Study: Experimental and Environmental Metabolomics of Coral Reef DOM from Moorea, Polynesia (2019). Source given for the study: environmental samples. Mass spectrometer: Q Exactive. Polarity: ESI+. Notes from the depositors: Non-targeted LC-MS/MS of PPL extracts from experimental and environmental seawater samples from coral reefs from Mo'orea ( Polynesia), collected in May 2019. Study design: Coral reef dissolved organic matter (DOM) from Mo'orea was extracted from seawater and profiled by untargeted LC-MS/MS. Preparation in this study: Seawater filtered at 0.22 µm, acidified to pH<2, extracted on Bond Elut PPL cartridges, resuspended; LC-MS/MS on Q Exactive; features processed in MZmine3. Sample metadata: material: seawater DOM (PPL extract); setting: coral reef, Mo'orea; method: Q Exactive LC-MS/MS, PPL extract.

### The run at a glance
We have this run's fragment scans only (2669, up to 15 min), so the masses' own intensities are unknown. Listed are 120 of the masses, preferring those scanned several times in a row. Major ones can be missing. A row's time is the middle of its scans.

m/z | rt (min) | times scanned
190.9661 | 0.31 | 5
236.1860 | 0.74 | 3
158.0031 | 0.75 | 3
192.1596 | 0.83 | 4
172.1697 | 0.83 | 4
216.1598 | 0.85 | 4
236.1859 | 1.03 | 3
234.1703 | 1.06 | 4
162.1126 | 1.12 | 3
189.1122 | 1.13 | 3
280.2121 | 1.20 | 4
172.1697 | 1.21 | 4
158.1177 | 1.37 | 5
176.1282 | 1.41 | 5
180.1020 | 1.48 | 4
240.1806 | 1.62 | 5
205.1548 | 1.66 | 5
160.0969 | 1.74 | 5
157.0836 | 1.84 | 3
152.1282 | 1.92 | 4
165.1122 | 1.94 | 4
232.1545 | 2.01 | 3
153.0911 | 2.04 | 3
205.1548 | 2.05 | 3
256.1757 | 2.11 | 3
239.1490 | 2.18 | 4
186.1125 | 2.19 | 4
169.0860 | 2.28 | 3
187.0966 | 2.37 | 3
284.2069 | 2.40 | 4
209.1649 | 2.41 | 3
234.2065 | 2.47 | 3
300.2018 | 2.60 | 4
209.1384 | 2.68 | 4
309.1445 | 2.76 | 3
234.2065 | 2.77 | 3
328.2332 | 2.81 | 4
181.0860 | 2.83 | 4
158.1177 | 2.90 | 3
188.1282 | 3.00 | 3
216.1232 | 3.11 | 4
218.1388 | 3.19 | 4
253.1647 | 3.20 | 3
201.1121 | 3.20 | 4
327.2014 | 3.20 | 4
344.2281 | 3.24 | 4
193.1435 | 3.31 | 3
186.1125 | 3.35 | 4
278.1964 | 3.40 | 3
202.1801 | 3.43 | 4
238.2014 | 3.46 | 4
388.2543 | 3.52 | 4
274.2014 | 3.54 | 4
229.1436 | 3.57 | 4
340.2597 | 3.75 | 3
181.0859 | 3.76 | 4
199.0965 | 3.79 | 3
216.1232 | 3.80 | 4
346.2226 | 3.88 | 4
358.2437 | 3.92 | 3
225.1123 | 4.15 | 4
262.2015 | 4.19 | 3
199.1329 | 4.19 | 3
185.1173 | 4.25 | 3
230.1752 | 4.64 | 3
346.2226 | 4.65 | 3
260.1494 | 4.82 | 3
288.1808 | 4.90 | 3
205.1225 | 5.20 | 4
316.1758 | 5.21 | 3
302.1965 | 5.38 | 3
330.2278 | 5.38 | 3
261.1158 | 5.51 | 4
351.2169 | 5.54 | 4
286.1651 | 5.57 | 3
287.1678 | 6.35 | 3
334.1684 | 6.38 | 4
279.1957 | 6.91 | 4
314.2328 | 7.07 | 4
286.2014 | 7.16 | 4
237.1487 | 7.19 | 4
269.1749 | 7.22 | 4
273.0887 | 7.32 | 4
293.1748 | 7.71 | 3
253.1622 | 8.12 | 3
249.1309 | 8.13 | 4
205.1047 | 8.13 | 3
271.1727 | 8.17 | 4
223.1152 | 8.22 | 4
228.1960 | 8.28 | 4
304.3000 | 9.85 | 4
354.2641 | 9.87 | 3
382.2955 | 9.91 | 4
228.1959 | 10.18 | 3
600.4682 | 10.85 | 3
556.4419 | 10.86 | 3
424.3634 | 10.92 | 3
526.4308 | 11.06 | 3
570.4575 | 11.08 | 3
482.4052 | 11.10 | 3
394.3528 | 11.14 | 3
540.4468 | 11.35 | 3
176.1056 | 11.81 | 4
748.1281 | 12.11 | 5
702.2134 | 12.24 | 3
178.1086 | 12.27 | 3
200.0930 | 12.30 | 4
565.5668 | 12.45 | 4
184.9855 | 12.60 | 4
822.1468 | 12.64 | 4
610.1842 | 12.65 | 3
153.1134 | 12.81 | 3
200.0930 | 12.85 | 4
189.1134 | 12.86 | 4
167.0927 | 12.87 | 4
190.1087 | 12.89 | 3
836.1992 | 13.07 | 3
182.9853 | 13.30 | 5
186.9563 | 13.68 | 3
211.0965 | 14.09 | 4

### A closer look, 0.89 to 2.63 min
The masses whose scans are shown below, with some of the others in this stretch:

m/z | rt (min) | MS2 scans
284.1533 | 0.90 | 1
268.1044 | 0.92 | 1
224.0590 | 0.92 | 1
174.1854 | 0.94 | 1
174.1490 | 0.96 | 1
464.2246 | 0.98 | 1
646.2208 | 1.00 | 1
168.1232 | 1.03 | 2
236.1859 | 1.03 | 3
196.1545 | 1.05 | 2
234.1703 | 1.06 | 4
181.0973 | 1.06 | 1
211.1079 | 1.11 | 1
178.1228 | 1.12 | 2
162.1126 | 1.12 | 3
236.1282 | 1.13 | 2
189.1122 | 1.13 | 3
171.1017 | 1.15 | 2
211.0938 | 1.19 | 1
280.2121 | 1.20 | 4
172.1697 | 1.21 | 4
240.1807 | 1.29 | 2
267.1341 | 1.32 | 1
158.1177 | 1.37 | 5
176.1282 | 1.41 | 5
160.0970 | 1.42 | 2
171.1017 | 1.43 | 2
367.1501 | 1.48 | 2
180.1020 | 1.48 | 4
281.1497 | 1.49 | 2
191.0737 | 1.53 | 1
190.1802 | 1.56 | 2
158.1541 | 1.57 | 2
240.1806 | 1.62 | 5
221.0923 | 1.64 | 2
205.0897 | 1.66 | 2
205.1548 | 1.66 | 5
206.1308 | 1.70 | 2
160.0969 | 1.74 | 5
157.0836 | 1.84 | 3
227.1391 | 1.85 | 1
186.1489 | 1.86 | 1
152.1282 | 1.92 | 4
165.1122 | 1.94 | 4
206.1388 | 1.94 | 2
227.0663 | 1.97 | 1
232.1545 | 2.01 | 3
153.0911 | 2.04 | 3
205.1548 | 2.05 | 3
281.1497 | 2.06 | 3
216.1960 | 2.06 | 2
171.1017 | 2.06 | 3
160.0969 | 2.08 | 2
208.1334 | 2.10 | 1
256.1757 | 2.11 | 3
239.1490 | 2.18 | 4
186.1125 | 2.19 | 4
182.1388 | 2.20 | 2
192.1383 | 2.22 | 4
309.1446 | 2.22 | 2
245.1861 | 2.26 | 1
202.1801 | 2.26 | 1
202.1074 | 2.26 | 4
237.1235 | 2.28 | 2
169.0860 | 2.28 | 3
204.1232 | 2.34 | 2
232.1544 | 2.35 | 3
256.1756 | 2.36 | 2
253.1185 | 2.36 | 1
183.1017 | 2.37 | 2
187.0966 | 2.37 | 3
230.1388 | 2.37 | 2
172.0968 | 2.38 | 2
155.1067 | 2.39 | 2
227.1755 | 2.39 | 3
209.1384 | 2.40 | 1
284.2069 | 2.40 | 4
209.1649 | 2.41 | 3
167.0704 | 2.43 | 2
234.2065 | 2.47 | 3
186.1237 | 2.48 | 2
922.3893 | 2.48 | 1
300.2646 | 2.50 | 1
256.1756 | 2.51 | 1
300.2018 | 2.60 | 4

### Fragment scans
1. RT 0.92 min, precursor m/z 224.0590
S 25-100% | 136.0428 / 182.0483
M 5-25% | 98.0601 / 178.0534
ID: [M+H]+ of C7H13NO5S, probably N-acetyl-methionine sulfone, CC(=O)NC(CCS(C)(=O)=O)C(=O)O. Confidence 0.70. Likely class: Carboxylic acids and derivatives.
Peak assignments: 182.0483 C5H12NO4S+ (loss of C2H2O); 178.0534 C6H12NO3S+ (loss of CH2O2); 136.0428 C4H10NO2S+ (loss of C3H4O3); 98.0601 C5H8NO+ (loss of C2H6O4S)
Structure candidates for C7H13NO5S [M+H]+, most likely first: N-acetyl-methionine sulfone, CC(=O)NC(CCS(C)(=O)=O)C(=O)O 0.70; none of these 0.30

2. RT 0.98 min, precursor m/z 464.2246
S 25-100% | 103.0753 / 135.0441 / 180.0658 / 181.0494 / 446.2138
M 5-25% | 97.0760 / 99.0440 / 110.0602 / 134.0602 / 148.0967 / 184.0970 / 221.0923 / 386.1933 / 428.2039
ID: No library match. Formula: undetermined. Neutral losses: H2O to 446.2138, 2 H2O to 428.2039. Low-mass fragments fit 148.0967 C6H14NO3+, 110.0602 C6H8NO+, 103.0753 C5H11O2+, 99.0440 C5H7O2+, 97.0760 C5H9N2+.

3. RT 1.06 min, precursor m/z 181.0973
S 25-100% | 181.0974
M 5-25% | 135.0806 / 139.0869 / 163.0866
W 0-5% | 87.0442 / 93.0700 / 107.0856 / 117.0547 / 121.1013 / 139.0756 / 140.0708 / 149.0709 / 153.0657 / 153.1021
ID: Ion formula C9H13N2O2+; adduct and structure open. Confidence 1.00.
Peak assignments: 181.0974 C9H13N2O2+ precursor; 163.0866 C9H11N2O+ (loss of H2O); 153.1021 C8H13N2O+ (loss of CO); 153.0657 C7H9N2O2+ (loss of C2H4); 149.0709 C8H9N2O+ (loss of CH4O); 140.0708 C7H10NO2+ (loss of C2H3N); 139.0869 C7H11N2O+ (loss of C2H2O); 139.0756 C8H11O2+ (loss of CH2N2); 107.0856 C8H11+ (loss of CH2N2O2); 93.0700 C7H9+ (loss of C2H4N2O2); 87.0442 C4H7O2+ (loss of C5H6N2)

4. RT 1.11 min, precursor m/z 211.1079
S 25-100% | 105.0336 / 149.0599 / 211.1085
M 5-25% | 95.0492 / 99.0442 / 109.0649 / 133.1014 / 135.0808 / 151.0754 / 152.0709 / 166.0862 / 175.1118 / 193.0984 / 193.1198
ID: Ion formula C10H15N2O3+; adduct and structure open. Confidence 0.99.
Peak assignments: 211.1085 C10H15N2O3+ precursor; 166.0862 C9H12NO2+ (loss of CH3NO); 152.0709 C8H10NO2+ (loss of C2H5NO); 151.0754 C9H11O2+ (loss of CH4N2O); 149.0599 C9H9O2+ (loss of CH6N2O); 135.0808 C9H11O+ (loss of CH4N2O2); 109.0649 C7H9O+ (loss of C3H6N2O2); 105.0336 C7H5O+ (loss of C3H10N2O2); 99.0442 C5H7O2+ (loss of C5H8N2O); 95.0492 C6H7O+ (loss of C4H8N2O2)

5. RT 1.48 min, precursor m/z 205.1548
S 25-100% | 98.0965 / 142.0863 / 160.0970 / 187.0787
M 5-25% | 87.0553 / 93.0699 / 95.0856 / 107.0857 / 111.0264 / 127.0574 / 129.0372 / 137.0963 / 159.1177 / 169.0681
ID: Ion formula C9H21N2O3+; adduct and structure open. Confidence 1.00.
Peak assignments: 160.0970 C7H14NO3+ (loss of C2H7N); 142.0863 C7H12NO2+; 107.0857 C8H11+; 98.0965 C6H12N+ (loss of C3H9NO3); 95.0856 C7H11+; 93.0699 C7H9+; 87.0553 C3H7N2O+ (loss of C6H14O2)

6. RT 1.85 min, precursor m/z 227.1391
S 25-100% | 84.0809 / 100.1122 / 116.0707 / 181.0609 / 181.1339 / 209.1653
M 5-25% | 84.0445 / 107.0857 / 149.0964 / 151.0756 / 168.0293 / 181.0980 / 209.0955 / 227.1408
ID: Ion C11H19N2O3+, likely [M+H]+ of C11H18N2O3; structure open. Confidence 0.91. Likely class: Carboxylic acids and derivatives.
Peak assignments: 227.1408 C11H19N2O3+ precursor; 181.1339 C10H17N2O+ (loss of CH2O2); 181.0980 C9H13N2O2+ (loss of C2H6O); 151.0756 C9H11O2+ (loss of C2H8N2O); 149.0964 C10H13O+ (loss of CH6N2O2); 116.0707 C5H10NO2+ (loss of C6H9NO); 107.0857 C8H11+ (loss of C3H8N2O3); 100.1122 C6H14N+ (loss of C5H5NO3); 84.0809 C5H10N+ (loss of C6H9NO3); 84.0445 C4H6NO+ (loss of C7H13NO2)
Structure candidates for C11H18N2O3 [M+H]+, most likely first: 1-(piperidine-2-carbonyl)pyrrolidine-2-carboxylic acid, O=C(O)C1CCCN1C(=O)C1CCCCN1 0.19; NC1(C(=O)N2CCCC2C(=O)O)CCCC1 0.04; none of these 0.77

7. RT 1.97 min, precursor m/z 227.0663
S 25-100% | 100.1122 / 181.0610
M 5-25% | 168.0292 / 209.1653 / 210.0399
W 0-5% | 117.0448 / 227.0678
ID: [M+H]+ of C9H10N2O5; a weak lead is 3-nitro-l-tyrosine, NC(Cc1ccc(O)c([N+](=O)[O-])c1)C(=O)O or something close to it. Confidence 0.65. Likely class: Carboxylic acids and derivatives.
Peak assignments: 227.0678 C9H11N2O5+ precursor; 210.0399 C9H8NO5+ (loss of NH3); 181.0610 C8H9N2O3+ (loss of CH2O2); 168.0292 C7H6NO4+ (loss of C2H5NO); 117.0448 C7H5N2+ (loss of C2H6O5)
Structure candidates for C9H10N2O5 [M+H]+, most likely first: 3-nitro-l-tyrosine, NC(Cc1ccc(O)c([N+](=O)[O-])c1)C(=O)O 0.32; none of these 0.68

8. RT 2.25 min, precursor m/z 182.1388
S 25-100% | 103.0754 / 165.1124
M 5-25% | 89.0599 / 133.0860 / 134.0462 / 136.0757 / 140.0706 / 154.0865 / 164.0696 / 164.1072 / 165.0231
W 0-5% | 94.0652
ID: Ion formula C7H20NO4+; adduct and structure open. This ion alone may not settle the call. Confidence 0.98.
Peak assignments: 165.1124 C7H17O4+ (loss of NH3); 103.0754 C5H11O2+; 89.0599 C4H9O2+

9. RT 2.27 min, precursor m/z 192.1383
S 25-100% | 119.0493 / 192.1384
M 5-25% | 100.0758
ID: Ion formula C12H18NO+; adduct and structure open. Confidence 1.00. Likely class: Benzene and substituted derivatives.
Peak assignments: 192.1384 C12H18NO+ precursor; 119.0493 C8H7O+ (loss of C4H11N); 100.0758 C5H10NO+ (loss of C7H8)

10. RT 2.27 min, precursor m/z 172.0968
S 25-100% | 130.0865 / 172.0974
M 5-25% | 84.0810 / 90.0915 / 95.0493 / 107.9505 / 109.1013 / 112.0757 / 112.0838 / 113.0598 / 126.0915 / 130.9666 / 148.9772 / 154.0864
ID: Ion C8H14NO3+, likely [M+H]+ of C8H13NO3; structure open. Confidence 0.73.
Peak assignments: 172.0974 C8H14NO3+ precursor; 154.0864 C8H12NO2+ (loss of H2O); 130.0865 C6H12NO2+ (loss of C2H2O); 126.0915 C7H12NO+ (loss of CH2O2); 113.0598 C6H9O2+ (loss of C2H5NO); 112.0757 C6H10NO+ (loss of C2H4O2); 95.0493 C6H7O+ (loss of C2H7NO2); 90.0915 C4H12NO+ (loss of C4H2O2); 84.0810 C5H10N+ (loss of C3H4O3)

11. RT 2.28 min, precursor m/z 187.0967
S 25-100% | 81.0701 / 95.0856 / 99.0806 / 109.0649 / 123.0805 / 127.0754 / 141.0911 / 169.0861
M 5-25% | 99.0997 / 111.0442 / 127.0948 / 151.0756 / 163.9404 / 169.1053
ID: Ion formula C9H15O4+; adduct and structure open. Confidence 1.00.
Peak assignments: 169.0861 C9H13O3+ (loss of H2O); 151.0756 C9H11O2+ (loss of 2 H2O); 141.0911 C8H13O2+ (loss of CH2O2); 127.0754 C7H11O2+ (loss of C2H4O2); 111.0442 C6H7O2+ (loss of C3H8O2); 109.0649 C7H9O+ (loss of C2H6O3); 99.0806 C6H11O+ (loss of C3H4O3); 95.0856 C7H11+ (loss of C2H4O4); 81.0701 C6H9+ (loss of C3H6O4)

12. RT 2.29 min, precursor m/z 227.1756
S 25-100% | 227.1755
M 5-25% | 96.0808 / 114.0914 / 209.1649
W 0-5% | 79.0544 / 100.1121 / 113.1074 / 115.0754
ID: Ion formula C12H23N2O2+; adduct and structure open. Confidence 0.99.
Peak assignments: 227.1755 C12H23N2O2+ precursor; 209.1649 C12H21N2O+ (loss of H2O); 115.0754 C6H11O2+ (loss of C6H12N2); 114.0914 C6H12NO+ (loss of C6H11NO); 113.1074 C6H13N2+ (loss of C6H10O2); 100.1121 C6H14N+ (loss of C6H9NO2); 96.0808 C6H10N+ (loss of C6H13NO2); 79.0544 C6H7+ (loss of C6H16N2O2)

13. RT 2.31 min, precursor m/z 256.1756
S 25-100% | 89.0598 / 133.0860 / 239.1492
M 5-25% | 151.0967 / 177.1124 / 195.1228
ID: C10H22O6, seen as [M+NH4]+; assigned to pentaethylene glycol, OCCOCCOCCOCCOCCO. Confidence 0.91. Likely class: Organooxygen compounds.
Peak assignments: 239.1492 C10H23O6+ (loss of NH3); 195.1228 C8H19O5+ (*OCCOCCOCCOCCO); 177.1124 C8H17O4+ (*CCOCCOCCOCCO); 151.0967 C6H15O4+ (*OCCOCCOCCO); 89.0598 C4H9O2+ (*CCOCCO)
Structure candidates for C10H22O6 [M+NH4]+, most likely first: pentaethylene glycol, OCCOCCOCCOCCOCCO 0.91; none of these 0.09

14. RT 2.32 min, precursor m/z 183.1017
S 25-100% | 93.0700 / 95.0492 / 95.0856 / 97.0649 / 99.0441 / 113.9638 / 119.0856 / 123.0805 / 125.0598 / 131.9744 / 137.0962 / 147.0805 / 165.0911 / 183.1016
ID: Ion formula C10H15O3+; adduct and structure open. Confidence 1.00.
Peak assignments: 183.1016 C10H15O3+ precursor; 165.0911 C10H13O2+ (loss of H2O); 147.0805 C10H11O+ (loss of 2 H2O); 137.0962 C9H13O+ (loss of CH2O2); 125.0598 C7H9O2+ (loss of C3H6O); 119.0856 C9H11+ (loss of CH2O2 + H2O); 99.0441 C5H7O2+ (loss of C5H8O); 97.0649 C6H9O+ (loss of C4H6O2); 95.0856 C7H11+ (loss of C3H4O3); 95.0492 C6H7O+ (loss of C4H8O2); 93.0700 C7H9+ (loss of C3H6O3)

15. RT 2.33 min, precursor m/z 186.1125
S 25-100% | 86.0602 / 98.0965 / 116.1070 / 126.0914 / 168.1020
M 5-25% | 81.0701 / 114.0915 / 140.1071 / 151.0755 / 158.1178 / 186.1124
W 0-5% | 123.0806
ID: Ion formula C9H16NO3+; adduct and structure open. Confidence 0.99.
Peak assignments: 186.1124 C9H16NO3+ precursor; 168.1020 C9H14NO2+ (loss of H2O); 158.1178 C8H16NO2+ (loss of CO); 151.0755 C9H11O2+ (loss of H2O + NH3); 140.1071 C8H14NO+ (loss of CH2O2); 126.0914 C7H12NO+ (loss of C2H4O2); 116.1070 C6H14NO+ (loss of C3H2O2); 114.0915 C6H12NO+ (loss of C3H4O2); 98.0965 C6H12N+ (loss of C3H4O3); 86.0602 C4H8NO+ (loss of C5H8O2); 81.0701 C6H9+ (loss of C3H7NO3)

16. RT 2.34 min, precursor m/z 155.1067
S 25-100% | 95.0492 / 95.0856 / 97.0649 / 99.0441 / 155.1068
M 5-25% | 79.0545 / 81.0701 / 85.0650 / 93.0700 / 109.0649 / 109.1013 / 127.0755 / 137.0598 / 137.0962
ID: Ion formula C9H15O2+; adduct and structure open. Confidence 1.00.
Peak assignments: 155.1068 C9H15O2+ precursor; 137.0962 C9H13O+ (loss of H2O); 127.0755 C7H11O2+ (loss of C2H4); 109.1013 C8H13+ (loss of CH2O2); 109.0649 C7H9O+ (loss of C2H6O); 99.0441 C5H7O2+ (loss of C4H8); 97.0649 C6H9O+ (loss of C3H6O); 95.0856 C7H11+ (loss of C2H4O2); 95.0492 C6H7O+ (loss of C3H8O); 93.0700 C7H9+ (loss of C2H6O2); 85.0650 C5H9O+ (loss of C4H6O); 81.0701 C6H9+ (loss of C3H6O2); 79.0545 C6H7+ (loss of C3H8O2)

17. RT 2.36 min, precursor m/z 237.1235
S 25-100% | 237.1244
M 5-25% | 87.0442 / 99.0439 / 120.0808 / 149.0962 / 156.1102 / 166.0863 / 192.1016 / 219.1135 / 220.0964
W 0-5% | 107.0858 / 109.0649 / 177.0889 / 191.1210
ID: Ion formula C12H17N2O3+; adduct and structure open. Confidence 0.99.
Peak assignments: 237.1244 C12H17N2O3+ precursor; 220.0964 C12H14NO3+ (loss of NH3); 219.1135 C12H15N2O2+ (loss of H2O); 192.1016 C11H14NO2+ (loss of CH3NO); 166.0863 C9H12NO2+ (loss of C3H5NO); 149.0962 C10H13O+ (loss of C2H4N2O2); 120.0808 C8H10N+ (loss of C4H7NO3); 109.0649 C7H9O+ (loss of C5H8N2O2); 107.0858 C8H11+ (loss of C4H6N2O3); 99.0439 C5H7O2+ (loss of C7H10N2O); 87.0442 C4H7O2+ (loss of C8H10N2O)

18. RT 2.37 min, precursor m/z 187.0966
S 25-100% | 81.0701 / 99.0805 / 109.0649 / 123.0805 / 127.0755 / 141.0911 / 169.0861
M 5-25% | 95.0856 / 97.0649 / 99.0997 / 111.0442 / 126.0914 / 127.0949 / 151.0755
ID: Ion formula C9H15O4+; adduct and structure open. Confidence 1.00.
Peak assignments: 169.0861 C9H13O3+ (loss of H2O); 151.0755 C9H11O2+ (loss of 2 H2O); 141.0911 C8H13O2+ (loss of CH2O2); 127.0755 C7H11O2+ (loss of C2H4O2); 111.0442 C6H7O2+ (loss of C3H8O2); 109.0649 C7H9O+ (loss of C2H6O3); 99.0805 C6H11O+ (loss of C3H4O3); 97.0649 C6H9O+ (loss of C3H6O3); 95.0856 C7H11+ (loss of C2H4O4); 81.0701 C6H9+ (loss of C3H6O4)

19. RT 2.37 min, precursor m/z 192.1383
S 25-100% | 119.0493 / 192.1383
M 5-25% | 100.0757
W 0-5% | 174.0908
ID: Ion formula C12H18NO+; adduct and structure open. Confidence 1.00. Likely class: Benzene and substituted derivatives.
Peak assignments: 192.1383 C12H18NO+ precursor; 119.0493 C8H7O+ (loss of C4H11N); 100.0757 C5H10NO+ (loss of C7H8)

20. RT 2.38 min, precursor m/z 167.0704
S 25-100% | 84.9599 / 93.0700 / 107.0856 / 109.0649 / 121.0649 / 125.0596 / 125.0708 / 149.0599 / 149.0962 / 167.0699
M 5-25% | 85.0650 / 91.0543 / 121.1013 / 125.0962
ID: Ion formula C9H11O3+; adduct and structure open. Confidence 1.00.
Peak assignments: 167.0699 C9H11O3+ precursor; 149.0599 C9H9O2+ (loss of H2O); 125.0596 C7H9O2+ (loss of C2H2O); 121.0649 C8H9O+ (loss of CH2O2); 109.0649 C7H9O+ (loss of C2H2O2); 93.0700 C7H9+ (loss of C2H2O3); 91.0543 C7H7+ (loss of C2H4O3); 85.0650 C5H9O+ (loss of C4H2O2)

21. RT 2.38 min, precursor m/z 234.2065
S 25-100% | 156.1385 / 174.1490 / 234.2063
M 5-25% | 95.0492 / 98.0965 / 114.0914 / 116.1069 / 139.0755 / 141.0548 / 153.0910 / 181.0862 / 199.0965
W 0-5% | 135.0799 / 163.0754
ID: Ion C12H28NO3+, likely [M+H]+ of C12H27NO3; structure open. Confidence 0.96. Likely class: Organooxygen compounds.
Peak assignments: 234.2063 C12H28NO3+ precursor; 174.1490 C9H20NO2+ (loss of C3H8O); 156.1385 C9H18NO+; 116.1069 C6H14NO+ (loss of C6H14O2); 114.0914 C6H12NO+; 98.0965 C6H12N+; 95.0492 C6H7O+

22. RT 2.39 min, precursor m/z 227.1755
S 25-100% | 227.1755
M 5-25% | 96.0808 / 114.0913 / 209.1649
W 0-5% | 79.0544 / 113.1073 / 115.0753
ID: Ion formula C12H23N2O2+; adduct and structure open. Confidence 0.99.
Peak assignments: 227.1755 C12H23N2O2+ precursor; 209.1649 C12H21N2O+ (loss of H2O); 115.0753 C6H11O2+ (loss of C6H12N2); 114.0913 C6H12NO+ (loss of C6H11NO); 113.1073 C6H13N2+ (loss of C6H10O2); 96.0808 C6H10N+ (loss of C6H13NO2); 79.0544 C6H7+ (loss of C6H16N2O2)

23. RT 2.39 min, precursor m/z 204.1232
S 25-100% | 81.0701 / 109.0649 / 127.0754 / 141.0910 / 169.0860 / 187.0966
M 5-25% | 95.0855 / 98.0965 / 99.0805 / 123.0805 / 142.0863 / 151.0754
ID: Ion formula C9H18NO4+; adduct and structure open. Confidence 1.00.
Peak assignments: 187.0966 C9H15O4+ (loss of NH3); 169.0860 C9H13O3+ (loss of H2O + NH3); 151.0754 C9H11O2+ (loss of 2 H2O + NH3); 141.0910 C8H13O2+ (loss of CH5NO2); 127.0754 C7H11O2+ (loss of C2H7NO2); 109.0649 C7H9O+; 99.0805 C6H11O+ (loss of C3H7NO3); 95.0855 C7H11+ (loss of C2H7NO4); 81.0701 C6H9+ (loss of C3H9NO4)

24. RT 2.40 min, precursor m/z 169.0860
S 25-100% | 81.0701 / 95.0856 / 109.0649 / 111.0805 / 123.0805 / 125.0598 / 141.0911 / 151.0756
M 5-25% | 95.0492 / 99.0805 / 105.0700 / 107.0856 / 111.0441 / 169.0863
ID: Ion formula C9H13O3+; adduct and structure open. Confidence 1.00.
Peak assignments: 169.0863 C9H13O3+ precursor; 151.0756 C9H11O2+ (loss of H2O); 141.0911 C8H13O2+ (loss of CO); 125.0598 C7H9O2+ (loss of C2H4O); 111.0805 C7H11O+ (loss of C2H2O2); 111.0441 C6H7O2+ (loss of C3H6O); 109.0649 C7H9O+ (loss of C2H4O2); 107.0856 C8H11+ (loss of CH2O3); 105.0700 C8H9+ (loss of CH2O2 + H2O); 99.0805 C6H11O+ (loss of C3H2O2); 95.0856 C7H11+ (loss of C2H2O3); 95.0492 C6H7O+ (loss of C3H6O2); 81.0701 C6H9+ (loss of C3H4O3)

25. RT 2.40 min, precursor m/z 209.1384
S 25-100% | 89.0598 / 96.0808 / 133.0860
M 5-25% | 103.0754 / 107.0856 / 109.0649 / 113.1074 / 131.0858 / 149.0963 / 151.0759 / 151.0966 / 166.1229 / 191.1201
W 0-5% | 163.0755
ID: Ion C9H21O5+, likely [M+H]+ of C9H20O5; structure open. Confidence 0.95.
Peak assignments: 151.0966 C6H15O4+ (loss of C3H6O); 109.0649 C7H9O+; 107.0856 C8H11+; 103.0754 C5H11O2+ (loss of C4H10O3); 89.0598 C4H9O2+ (loss of C5H12O3)

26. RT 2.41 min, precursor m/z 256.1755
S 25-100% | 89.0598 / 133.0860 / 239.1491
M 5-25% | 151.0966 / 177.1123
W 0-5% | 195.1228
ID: C10H22O6, seen as [M+NH4]+; assigned to pentaethylene glycol, OCCOCCOCCOCCOCCO. Confidence 0.91. Likely class: Organooxygen compounds.
Peak assignments: 239.1491 C10H23O6+ (loss of NH3); 195.1228 C8H19O5+ (*OCCOCCOCCOCCO); 177.1123 C8H17O4+ (*CCOCCOCCOCCO); 151.0966 C6H15O4+ (*OCCOCCOCCO); 89.0598 C4H9O2+ (*CCOCCO)
Structure candidates for C10H22O6 [M+NH4]+, most likely first: pentaethylene glycol, OCCOCCOCCOCCOCCO 0.91; none of these 0.09

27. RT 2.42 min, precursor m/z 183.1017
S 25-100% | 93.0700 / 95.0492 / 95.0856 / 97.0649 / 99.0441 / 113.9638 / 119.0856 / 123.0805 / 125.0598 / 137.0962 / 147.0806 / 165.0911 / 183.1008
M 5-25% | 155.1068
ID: Ion formula C10H15O3+; adduct and structure open. Confidence 1.00.
Peak assignments: 183.1008 C10H15O3+ precursor; 165.0911 C10H13O2+ (loss of H2O); 155.1068 C9H15O2+ (loss of CO); 147.0806 C10H11O+ (loss of 2 H2O); 137.0962 C9H13O+ (loss of CH2O2); 125.0598 C7H9O2+ (loss of C3H6O); 119.0856 C9H11+ (loss of CH2O2 + H2O); 99.0441 C5H7O2+ (loss of C5H8O); 97.0649 C6H9O+ (loss of C4H6O2); 95.0856 C7H11+ (loss of C3H4O3); 95.0492 C6H7O+ (loss of C4H8O2); 93.0700 C7H9+ (loss of C3H6O3)

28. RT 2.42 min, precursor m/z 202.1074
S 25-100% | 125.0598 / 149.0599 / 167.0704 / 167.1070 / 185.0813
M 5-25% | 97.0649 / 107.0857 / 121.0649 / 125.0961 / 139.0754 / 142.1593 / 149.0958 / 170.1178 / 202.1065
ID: Ion formula C9H16NO4+; adduct and structure open. Confidence 1.00.
Peak assignments: 202.1065 C9H16NO4+ precursor; 185.0813 C9H13O4+ (loss of NH3); 167.0704 C9H11O3+ (loss of H2O + NH3); 149.0599 C9H9O2+ (loss of 2 H2O + NH3); 139.0754 C8H11O2+ (loss of CH5NO2); 125.0961 C8H13O+ (loss of CH3NO3); 125.0598 C7H9O2+ (loss of C2H7NO2); 121.0649 C8H9O+; 107.0857 C8H11+ (loss of CH5NO4); 97.0649 C6H9O+ (loss of C3H7NO3)

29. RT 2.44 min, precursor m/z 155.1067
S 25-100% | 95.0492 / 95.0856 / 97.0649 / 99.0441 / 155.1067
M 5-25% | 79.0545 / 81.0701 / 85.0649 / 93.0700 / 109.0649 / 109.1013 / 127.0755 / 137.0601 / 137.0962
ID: Ion formula C9H15O2+; adduct and structure open. Confidence 1.00.
Peak assignments: 155.1067 C9H15O2+ precursor; 137.0962 C9H13O+ (loss of H2O); 127.0755 C7H11O2+ (loss of C2H4); 109.1013 C8H13+ (loss of CH2O2); 109.0649 C7H9O+ (loss of C2H6O); 99.0441 C5H7O2+ (loss of C4H8); 97.0649 C6H9O+ (loss of C3H6O); 95.0856 C7H11+ (loss of C2H4O2); 95.0492 C6H7O+ (loss of C3H8O); 93.0700 C7H9+ (loss of C2H6O2); 85.0649 C5H9O+ (loss of C4H6O); 81.0701 C6H9+ (loss of C3H6O2); 79.0545 C6H7+ (loss of C3H8O2)

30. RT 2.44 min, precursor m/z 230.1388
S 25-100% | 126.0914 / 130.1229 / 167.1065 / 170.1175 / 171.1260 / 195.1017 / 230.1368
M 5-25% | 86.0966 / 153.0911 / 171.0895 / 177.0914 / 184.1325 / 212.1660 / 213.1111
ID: Ion formula C11H20NO4+; adduct and structure open. Confidence 1.00.
Peak assignments: 230.1368 C11H20NO4+ precursor; 195.1017 C11H15O3+ (loss of H2O + NH3); 184.1325 C10H18NO2+ (loss of CH2O2); 177.0914 C11H13O2+ (loss of 2 H2O + NH3); 170.1175 C9H16NO2+ (loss of C2H4O2); 167.1065 C10H15O2+ (loss of CH5NO2); 153.0911 C9H13O2+ (loss of C2H7NO2)

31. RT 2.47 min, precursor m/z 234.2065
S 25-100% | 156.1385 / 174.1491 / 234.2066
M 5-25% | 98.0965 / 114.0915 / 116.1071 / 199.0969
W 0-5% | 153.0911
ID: Ion formula C12H28NO3+; adduct and structure open. Confidence 1.00. Likely class: Organooxygen compounds.
Peak assignments: 234.2066 C12H28NO3+ precursor; 174.1491 C9H20NO2+ (loss of C3H8O); 156.1385 C9H18NO+; 116.1071 C6H14NO+ (loss of C6H14O2); 114.0915 C6H12NO+; 98.0965 C6H12N+

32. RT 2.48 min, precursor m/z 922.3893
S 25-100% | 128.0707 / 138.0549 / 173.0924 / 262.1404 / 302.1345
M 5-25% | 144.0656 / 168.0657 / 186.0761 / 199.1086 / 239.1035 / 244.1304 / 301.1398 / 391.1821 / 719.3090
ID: Level 3: C37H59N7O20 | [M+H]+ | (NAG)(anNAM)-AemA or isomer | CC(=O)NC1C(OC2C3COC(O3)C(NC(C)=O)C2OC(C)C(=O)NC(C)C(=O)NC(CCC(=O)NC(CCCC(N)C(=O)O)C(=O)NC(C)C(=O)O)C(=O)O)OC(CO)C(O)C1O. Compound class: Organic acids and derivatives > Carboxylic acids and derivatives.
Peak assignments: 302.1345 C12H20N3O6+; 301.1398 C13H21N2O6+; 199.1086 C9H15N2O3+; 186.0761 C8H12NO4+; 173.0924 C7H13N2O3+; 168.0657 C8H10NO3+; 144.0656 C6H10NO3+; 138.0549 C7H8NO2+; 128.0707 C6H10NO2+

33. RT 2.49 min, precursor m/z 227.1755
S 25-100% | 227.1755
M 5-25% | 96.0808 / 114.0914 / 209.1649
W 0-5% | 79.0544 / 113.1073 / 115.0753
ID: Ion formula C12H23N2O2+; adduct and structure open. Confidence 0.99.
Peak assignments: 227.1755 C12H23N2O2+ precursor; 209.1649 C12H21N2O+ (loss of H2O); 115.0753 C6H11O2+ (loss of C6H12N2); 114.0914 C6H12NO+ (loss of C6H11NO); 113.1073 C6H13N2+ (loss of C6H10O2); 96.0808 C6H10N+ (loss of C6H13NO2); 79.0544 C6H7+ (loss of C6H16N2O2)

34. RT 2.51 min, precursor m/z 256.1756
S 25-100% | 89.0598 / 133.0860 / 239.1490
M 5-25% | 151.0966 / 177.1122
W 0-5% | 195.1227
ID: C10H22O6, seen as [M+NH4]+; assigned to pentaethylene glycol, OCCOCCOCCOCCOCCO. Confidence 0.91. Likely class: Organooxygen compounds.
Peak assignments: 239.1490 C10H23O6+ (loss of NH3); 195.1227 C8H19O5+ (*OCCOCCOCCOCCO); 177.1122 C8H17O4+ (*CCOCCOCCOCCO); 151.0966 C6H15O4+ (*OCCOCCOCCO); 89.0598 C4H9O2+ (*CCOCCO)
Structure candidates for C10H22O6 [M+NH4]+, most likely first: pentaethylene glycol, OCCOCCOCCOCCOCCO 0.91; none of these 0.09

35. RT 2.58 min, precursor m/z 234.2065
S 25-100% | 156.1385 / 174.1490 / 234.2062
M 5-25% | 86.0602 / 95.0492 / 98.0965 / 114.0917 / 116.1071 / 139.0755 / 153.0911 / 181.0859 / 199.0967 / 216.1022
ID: Ion C12H28NO3+, likely [M+H]+ of C12H27NO3; structure open. Confidence 0.96. Likely class: Organooxygen compounds.
Peak assignments: 234.2062 C12H28NO3+ precursor; 174.1490 C9H20NO2+ (loss of C3H8O); 156.1385 C9H18NO+; 116.1071 C6H14NO+ (loss of C6H14O2); 114.0917 C6H12NO+; 98.0965 C6H12N+; 95.0492 C6H7O+; 86.0602 C4H8NO+

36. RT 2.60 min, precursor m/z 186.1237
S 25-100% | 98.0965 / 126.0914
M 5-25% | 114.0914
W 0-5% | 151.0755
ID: Ion C8H16N3O2+, likely [M+H]+ of C8H15N3O2; structure open. Confidence 0.93.
Peak assignments: 126.0914 C7H12NO+ (loss of CH4N2O); 114.0914 C6H12NO+ (loss of C2H4N2O); 98.0965 C6H12N+ (loss of C2H4N2O2)

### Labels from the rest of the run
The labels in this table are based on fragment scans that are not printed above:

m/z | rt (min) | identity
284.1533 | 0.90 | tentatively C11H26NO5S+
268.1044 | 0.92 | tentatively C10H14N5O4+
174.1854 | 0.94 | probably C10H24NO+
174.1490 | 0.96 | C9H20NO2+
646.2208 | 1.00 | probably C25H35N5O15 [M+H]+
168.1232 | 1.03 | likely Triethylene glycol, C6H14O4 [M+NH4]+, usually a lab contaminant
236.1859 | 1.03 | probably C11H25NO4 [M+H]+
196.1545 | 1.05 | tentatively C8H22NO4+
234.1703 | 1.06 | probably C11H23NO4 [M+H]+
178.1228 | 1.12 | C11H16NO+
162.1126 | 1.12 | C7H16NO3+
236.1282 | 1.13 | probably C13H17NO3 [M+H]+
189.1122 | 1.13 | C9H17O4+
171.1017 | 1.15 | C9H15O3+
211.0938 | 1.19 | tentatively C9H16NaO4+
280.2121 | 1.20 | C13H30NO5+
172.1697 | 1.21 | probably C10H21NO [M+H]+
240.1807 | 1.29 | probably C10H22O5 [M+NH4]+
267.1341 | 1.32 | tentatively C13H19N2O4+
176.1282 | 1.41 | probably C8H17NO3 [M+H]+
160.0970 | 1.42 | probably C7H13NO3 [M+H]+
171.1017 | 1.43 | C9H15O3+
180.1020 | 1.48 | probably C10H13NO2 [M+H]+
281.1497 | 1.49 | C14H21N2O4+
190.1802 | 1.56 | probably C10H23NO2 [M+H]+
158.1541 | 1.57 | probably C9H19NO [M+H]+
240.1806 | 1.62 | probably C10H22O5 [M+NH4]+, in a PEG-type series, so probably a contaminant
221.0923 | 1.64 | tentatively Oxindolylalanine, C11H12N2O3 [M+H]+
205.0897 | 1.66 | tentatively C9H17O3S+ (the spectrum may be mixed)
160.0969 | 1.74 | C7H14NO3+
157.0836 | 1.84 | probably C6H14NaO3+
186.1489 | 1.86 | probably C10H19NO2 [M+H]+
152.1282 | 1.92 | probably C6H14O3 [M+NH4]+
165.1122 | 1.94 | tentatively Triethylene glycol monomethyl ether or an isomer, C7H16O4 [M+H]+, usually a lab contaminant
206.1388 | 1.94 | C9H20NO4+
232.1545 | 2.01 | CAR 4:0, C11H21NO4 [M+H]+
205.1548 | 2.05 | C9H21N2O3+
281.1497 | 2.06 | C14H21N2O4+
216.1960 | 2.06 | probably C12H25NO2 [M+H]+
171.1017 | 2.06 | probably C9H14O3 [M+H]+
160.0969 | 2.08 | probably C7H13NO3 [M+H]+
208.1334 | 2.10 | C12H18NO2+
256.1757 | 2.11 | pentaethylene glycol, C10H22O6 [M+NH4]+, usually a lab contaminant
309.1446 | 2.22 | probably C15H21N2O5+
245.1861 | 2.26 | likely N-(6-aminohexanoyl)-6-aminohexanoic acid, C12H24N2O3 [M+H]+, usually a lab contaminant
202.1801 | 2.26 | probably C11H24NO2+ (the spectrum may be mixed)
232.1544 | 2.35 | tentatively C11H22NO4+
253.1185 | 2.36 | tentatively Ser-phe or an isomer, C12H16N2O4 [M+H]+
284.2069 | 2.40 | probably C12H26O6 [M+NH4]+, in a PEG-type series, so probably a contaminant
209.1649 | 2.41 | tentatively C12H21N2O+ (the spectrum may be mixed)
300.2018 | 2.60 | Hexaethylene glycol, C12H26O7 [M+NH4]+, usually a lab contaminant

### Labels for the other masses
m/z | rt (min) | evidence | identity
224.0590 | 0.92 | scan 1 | likely N-acetyl-methionine sulfone, C7H13NO5S [M+H]+
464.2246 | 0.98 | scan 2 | not assigned
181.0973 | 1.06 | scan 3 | C9H13N2O2+
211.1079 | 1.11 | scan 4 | C10H15N2O3+
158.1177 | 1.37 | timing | probably [M+H-H2O]+ of the molecule that gives 176.1282 (C8H17NO3)
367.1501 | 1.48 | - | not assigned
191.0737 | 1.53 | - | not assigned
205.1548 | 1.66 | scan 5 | C9H21N2O3+
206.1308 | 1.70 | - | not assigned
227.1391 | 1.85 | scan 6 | probably C11H18N2O3 [M+H]+
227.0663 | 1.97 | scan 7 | tentatively 3-nitro-l-tyrosine or an isomer, C9H10N2O5 [M+H]+
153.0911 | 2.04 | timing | probably [M+H-H2O]+ of the molecule that gives 171.1017 (C9H14O3)
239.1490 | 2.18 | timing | probably [M+H]+ of the molecule that gives 256.1757 (pentaethylene glycol), usually a lab contaminant
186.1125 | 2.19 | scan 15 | C9H16NO3+
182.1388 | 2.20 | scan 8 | probably C7H20NO4+
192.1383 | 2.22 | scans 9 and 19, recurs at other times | C12H18NO+ (perhaps background, or a peak's tail)
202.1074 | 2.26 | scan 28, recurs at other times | C9H16NO4+ (perhaps background, or a peak's tail)
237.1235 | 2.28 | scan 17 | C12H17N2O3+
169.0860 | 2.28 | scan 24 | C9H13O3+
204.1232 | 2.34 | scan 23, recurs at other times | C9H18NO4+ (perhaps background, or a peak's tail)
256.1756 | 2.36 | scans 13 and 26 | pentaethylene glycol, C10H22O6 [M+NH4]+, usually a lab contaminant
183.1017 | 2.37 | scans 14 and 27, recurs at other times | C10H15O3+ (perhaps background, or a peak's tail)
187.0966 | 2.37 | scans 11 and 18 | C9H15O4+
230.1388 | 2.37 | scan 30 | C11H20NO4+
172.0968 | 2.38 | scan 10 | probably C8H13NO3 [M+H]+
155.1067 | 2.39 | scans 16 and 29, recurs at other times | C9H15O2+ (perhaps background, or a peak's tail)
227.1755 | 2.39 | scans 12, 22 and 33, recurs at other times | C12H23N2O2+ (perhaps background, or a peak's tail)
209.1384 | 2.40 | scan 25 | probably C9H20O5 [M+H]+
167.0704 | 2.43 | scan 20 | C9H11O3+
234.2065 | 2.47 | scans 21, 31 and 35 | probably C12H27NO3 [M+H]+
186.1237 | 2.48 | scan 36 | probably C8H15N3O2 [M+H]+
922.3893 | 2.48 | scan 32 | tentatively (NAG)(anNAM)-AemA or an isomer, C37H59N7O20 [M+H]+
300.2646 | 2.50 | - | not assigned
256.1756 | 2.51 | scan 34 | pentaethylene glycol, C10H22O6 [M+NH4]+, usually a lab contaminant

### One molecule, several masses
- At 1.41 min, 2 masses probably come from one molecule, C8H17NO3: 176.1282 [M+H]+ and 158.1177 [M+H-H2O]+.
- At 2.06 min, 2 masses probably come from one molecule, C9H14O3: 171.1017 [M+H]+ and 153.0911 [M+H-H2O]+.
- At 2.11 min, 2 masses probably come from one molecule, pentaethylene glycol (C10H22O6), usually a lab contaminant: 256.1757 [M+NH4]+ and 239.1490 [M+H]+.